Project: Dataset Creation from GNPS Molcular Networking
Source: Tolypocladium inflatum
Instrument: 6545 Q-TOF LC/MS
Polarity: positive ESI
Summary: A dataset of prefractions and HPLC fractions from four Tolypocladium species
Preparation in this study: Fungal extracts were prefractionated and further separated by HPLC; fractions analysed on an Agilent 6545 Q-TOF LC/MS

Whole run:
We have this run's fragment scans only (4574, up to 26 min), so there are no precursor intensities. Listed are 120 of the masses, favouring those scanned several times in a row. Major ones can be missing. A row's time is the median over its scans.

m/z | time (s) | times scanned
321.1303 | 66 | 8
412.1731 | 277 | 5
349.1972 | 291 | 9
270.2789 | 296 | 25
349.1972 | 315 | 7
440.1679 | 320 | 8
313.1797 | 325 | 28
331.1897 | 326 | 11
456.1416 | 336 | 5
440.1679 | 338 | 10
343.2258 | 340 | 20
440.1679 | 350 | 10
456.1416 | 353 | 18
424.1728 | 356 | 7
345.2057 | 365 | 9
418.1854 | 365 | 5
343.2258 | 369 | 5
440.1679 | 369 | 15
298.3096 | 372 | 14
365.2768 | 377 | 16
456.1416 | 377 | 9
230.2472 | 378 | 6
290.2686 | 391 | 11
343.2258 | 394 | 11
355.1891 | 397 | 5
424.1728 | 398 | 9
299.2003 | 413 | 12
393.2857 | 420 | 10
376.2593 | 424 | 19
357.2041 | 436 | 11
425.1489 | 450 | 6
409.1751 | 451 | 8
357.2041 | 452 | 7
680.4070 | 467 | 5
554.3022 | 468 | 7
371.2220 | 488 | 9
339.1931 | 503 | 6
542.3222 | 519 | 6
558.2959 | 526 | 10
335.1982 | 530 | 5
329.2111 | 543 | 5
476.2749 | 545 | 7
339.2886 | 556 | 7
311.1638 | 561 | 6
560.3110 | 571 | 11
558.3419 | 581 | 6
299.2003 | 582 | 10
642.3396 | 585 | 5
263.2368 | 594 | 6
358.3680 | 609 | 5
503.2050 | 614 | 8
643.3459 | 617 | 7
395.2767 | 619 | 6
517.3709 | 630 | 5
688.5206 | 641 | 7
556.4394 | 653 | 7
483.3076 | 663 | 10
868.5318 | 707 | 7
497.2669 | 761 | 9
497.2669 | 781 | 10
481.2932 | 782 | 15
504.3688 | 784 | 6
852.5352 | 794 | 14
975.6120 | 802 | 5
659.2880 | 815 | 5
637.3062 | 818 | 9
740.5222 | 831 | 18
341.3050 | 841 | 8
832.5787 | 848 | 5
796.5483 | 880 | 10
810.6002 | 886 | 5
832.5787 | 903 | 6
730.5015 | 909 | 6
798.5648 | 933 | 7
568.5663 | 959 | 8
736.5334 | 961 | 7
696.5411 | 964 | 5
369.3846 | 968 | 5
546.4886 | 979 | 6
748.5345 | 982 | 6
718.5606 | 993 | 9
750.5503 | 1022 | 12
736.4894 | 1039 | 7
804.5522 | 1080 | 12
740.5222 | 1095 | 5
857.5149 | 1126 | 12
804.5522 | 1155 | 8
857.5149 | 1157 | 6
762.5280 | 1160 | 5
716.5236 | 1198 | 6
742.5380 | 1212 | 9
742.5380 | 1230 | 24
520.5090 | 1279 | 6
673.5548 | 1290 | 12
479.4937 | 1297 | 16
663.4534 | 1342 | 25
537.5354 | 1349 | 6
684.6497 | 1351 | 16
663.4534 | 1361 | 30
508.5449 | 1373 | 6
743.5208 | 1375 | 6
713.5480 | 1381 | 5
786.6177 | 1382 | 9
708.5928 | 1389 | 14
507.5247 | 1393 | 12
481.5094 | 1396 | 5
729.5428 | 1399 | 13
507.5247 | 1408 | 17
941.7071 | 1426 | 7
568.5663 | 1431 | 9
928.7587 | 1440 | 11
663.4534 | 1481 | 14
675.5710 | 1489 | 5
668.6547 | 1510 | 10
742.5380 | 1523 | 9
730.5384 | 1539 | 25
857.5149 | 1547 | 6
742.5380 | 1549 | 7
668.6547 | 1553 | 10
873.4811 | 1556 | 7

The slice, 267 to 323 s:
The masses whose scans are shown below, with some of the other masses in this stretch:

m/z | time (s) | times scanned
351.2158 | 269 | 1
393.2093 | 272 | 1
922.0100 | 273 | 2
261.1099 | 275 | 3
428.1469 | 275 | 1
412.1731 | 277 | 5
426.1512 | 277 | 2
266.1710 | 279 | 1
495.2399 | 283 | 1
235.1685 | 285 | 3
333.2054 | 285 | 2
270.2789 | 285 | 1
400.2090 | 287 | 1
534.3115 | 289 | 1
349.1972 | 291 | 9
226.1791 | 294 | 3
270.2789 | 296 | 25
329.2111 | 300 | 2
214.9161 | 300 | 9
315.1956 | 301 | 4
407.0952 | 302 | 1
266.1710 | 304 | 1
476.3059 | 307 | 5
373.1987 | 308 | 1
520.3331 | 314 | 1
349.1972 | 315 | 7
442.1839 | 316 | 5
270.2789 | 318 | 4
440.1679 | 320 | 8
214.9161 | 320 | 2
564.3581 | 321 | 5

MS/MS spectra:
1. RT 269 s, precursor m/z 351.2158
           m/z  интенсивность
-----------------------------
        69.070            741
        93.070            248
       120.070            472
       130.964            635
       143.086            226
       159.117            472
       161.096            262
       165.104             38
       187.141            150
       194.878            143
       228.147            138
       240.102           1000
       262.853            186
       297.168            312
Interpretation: Small ions: 161.096 C11H13O+, 159.117 C12H15+, 93.070 C7H9+.

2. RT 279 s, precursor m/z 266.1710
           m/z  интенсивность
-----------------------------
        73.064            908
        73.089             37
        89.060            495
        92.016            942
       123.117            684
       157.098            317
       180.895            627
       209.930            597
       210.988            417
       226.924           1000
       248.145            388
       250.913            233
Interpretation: Small ions: 123.117 C9H15+, 89.060 C4H9O2+, 73.064 C4H9O+. Possible markers: 89.060 (polyethylene glycol unit).

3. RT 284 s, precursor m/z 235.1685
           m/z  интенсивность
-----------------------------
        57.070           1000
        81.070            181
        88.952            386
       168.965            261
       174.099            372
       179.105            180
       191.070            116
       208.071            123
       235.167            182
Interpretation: Mass differences fit C4H8 to 179.105. Small ions: 81.070 C6H9+, 57.070 C4H9+.

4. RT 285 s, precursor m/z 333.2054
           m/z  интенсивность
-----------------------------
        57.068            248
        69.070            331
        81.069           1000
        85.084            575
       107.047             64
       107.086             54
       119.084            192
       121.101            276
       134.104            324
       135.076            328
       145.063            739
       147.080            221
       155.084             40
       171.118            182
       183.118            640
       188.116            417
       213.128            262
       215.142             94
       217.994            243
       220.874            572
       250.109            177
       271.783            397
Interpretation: Small ions: 121.101 C9H13+, 69.070 C5H9+.

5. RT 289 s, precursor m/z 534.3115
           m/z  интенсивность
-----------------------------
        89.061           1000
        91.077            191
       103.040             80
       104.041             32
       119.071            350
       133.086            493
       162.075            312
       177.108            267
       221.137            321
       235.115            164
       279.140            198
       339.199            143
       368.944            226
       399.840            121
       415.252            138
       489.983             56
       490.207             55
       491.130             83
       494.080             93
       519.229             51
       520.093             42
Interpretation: Small ions: 133.086 C6H13O3+, 119.071 C5H11O3+. Possible markers: 133.086 (polyethylene glycol unit).

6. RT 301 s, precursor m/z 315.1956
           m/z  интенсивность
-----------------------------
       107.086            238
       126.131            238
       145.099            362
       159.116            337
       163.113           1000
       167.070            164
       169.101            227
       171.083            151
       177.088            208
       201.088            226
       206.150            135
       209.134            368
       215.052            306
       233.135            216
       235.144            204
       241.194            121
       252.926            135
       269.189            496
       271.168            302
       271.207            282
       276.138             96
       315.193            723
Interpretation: Mass differences fit CH2O2 to 269.189. Small ions: 169.101 C13H13+, 107.086 C8H11+.

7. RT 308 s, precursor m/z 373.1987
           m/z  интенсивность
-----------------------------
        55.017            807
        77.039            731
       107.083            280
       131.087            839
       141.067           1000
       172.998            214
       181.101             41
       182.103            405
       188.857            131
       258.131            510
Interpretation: Best ion formula, uncertain: C20H30NaO5+. A better scan would help confirm this.
Ranked candidates for C20H30O5 [M+Na]+: Andrographolide, C=C1CCC2C(C)(CO)C(O)CCC2(C)C1CC=C1C(=O)OCC1O (0.28) | none of these (0.72)

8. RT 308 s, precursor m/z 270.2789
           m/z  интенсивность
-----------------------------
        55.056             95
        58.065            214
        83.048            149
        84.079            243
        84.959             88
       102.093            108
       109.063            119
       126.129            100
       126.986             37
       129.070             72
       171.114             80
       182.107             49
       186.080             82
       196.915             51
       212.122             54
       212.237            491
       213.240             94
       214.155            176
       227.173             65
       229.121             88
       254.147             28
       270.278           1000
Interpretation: Best ion formula, uncertain: C17H36NO+. A better scan would help confirm this.

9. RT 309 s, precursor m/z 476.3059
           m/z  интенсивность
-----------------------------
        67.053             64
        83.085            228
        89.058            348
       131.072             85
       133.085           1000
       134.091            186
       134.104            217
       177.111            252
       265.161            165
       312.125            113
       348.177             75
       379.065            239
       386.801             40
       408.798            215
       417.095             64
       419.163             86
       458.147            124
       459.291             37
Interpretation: Best ion formula, uncertain: C20H46NO11+. A better scan would help confirm this.

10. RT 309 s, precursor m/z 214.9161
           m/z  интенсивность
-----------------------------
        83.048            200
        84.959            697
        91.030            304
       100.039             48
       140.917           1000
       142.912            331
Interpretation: Reads as inorganic or metal-containing ion.

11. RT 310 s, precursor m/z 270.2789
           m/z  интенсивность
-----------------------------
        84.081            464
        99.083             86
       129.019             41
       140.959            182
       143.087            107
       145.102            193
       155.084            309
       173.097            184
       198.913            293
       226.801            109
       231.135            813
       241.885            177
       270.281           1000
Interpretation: Best ion formula, uncertain: C17H36NO+. A better scan would help confirm this. Some main peaks are unassigned, so the spectrum may be mixed.

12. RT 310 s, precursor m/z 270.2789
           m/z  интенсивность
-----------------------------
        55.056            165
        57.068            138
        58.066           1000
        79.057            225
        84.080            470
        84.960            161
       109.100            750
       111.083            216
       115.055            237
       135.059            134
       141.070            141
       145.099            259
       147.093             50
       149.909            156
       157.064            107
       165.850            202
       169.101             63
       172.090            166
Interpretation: Best ion formula, uncertain: C17H36NO+. A better scan would help confirm this.

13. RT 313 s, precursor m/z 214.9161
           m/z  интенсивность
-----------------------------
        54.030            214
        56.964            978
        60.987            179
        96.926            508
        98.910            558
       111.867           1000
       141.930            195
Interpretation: Reads as inorganic or metal-containing ion.

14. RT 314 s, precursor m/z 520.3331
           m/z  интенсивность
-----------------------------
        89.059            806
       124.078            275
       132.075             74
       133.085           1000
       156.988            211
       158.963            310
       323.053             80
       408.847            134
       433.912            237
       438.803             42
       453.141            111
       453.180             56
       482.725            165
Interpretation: Best ion formula, uncertain: C22H50NO12+.

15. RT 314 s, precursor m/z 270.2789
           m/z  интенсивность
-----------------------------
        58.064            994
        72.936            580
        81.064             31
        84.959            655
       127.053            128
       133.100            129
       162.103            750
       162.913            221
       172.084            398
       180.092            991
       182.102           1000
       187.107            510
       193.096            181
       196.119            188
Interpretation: Best ion formula, uncertain: C17H36NO+. A better scan would help confirm this. Some main peaks are unassigned, so the spectrum may be mixed.

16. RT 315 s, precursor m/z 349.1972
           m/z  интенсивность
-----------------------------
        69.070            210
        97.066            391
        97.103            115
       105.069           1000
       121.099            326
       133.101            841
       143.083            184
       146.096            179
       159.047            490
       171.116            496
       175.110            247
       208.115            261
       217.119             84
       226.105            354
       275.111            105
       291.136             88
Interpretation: Small ions: 146.096 C10H12N+, 69.070 C5H9+.

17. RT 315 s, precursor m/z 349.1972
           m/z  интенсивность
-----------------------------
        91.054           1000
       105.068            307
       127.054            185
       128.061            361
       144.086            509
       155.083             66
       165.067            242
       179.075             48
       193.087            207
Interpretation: Small ions: 127.054 C10H7+, 91.054 C7H7+. Possible markers: 91.054 (benzyl or tropylium).

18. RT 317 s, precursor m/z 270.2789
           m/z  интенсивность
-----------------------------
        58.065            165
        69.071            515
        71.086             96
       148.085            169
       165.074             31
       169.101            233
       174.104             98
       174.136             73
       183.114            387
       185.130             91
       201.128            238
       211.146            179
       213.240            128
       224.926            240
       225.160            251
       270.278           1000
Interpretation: Small ions: 58.065 C3H8N+.

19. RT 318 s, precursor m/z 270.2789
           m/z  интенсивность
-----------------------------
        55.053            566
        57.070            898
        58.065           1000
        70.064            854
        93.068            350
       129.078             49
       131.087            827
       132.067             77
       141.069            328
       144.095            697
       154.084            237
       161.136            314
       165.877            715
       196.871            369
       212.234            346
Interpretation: Best ion formula, uncertain: C17H36NO+. A better scan would help confirm this. Some main peaks are unassigned, so the spectrum may be mixed.

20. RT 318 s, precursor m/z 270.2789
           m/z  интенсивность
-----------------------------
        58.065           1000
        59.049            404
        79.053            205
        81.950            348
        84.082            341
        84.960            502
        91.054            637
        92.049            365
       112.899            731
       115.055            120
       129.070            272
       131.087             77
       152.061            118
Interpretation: Best ion formula, uncertain: C17H36NO+. A better scan would help confirm this.

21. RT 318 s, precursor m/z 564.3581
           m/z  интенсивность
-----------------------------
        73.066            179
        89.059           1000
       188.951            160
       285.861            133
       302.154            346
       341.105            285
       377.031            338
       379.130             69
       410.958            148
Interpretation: Composition C24H54NO13+; not identified further. A better scan would help confirm this.

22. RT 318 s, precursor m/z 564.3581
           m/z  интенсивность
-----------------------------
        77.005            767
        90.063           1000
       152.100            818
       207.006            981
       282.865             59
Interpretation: Composition C24H54NO13+; not identified further. A better scan would help confirm this. Some main peaks are unassigned, so the spectrum may be mixed.

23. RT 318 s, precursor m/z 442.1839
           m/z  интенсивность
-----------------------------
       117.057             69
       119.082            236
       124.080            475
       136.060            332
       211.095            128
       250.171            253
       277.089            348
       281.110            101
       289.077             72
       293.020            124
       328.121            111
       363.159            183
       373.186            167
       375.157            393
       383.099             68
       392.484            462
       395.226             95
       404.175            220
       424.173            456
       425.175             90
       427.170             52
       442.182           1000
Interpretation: Mass differences fit H2O to 424.173. Small ions: 119.082 C4H11N2O2+.

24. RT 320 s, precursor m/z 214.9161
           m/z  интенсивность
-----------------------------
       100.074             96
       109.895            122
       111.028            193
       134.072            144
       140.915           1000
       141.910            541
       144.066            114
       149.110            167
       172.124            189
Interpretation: Reads as inorganic or metal-containing ion. A better scan would help confirm this.

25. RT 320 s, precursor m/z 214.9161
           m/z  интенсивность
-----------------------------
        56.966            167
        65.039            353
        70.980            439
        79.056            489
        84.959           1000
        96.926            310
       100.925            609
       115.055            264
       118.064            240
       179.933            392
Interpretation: Reads as inorganic or metal-containing ion.

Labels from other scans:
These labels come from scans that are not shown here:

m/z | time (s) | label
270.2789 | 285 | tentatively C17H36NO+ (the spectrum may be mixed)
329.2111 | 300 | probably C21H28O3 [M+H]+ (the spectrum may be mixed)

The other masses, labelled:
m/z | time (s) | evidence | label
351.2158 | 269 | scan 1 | unlabelled
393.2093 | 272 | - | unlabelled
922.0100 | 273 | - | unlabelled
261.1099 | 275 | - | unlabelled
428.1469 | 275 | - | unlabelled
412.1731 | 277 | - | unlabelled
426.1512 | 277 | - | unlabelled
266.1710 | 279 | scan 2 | unlabelled
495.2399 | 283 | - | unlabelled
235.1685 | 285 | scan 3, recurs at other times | unlabelled (perhaps background, or a peak's tail)
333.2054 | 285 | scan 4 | unlabelled
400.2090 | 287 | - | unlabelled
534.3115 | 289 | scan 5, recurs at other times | unlabelled (perhaps background, or a peak's tail)
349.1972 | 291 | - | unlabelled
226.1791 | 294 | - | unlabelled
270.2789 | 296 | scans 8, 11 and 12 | tentatively C17H36NO+
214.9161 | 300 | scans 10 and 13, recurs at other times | probably an inorganic or metal-containing ion (perhaps background, or a peak's tail)
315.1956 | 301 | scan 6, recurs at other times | unlabelled (perhaps background, or a peak's tail)
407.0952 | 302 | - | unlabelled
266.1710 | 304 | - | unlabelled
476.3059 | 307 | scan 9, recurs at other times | tentatively C20H46NO11+ (perhaps background, or a peak's tail)
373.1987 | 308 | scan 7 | tentatively C20H30NaO5+
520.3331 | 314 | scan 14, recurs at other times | tentatively C22H50NO12+ (perhaps background, or a peak's tail)
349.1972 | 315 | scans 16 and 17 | unlabelled
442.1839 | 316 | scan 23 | unlabelled
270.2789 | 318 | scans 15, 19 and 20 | tentatively C17H36NO+ (the spectrum may be mixed)
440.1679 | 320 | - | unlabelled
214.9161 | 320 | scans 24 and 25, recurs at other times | probably an inorganic or metal-containing ion (perhaps background, or a peak's tail)
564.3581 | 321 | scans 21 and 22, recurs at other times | probably C24H54NO13+ (perhaps background, or a peak's tail)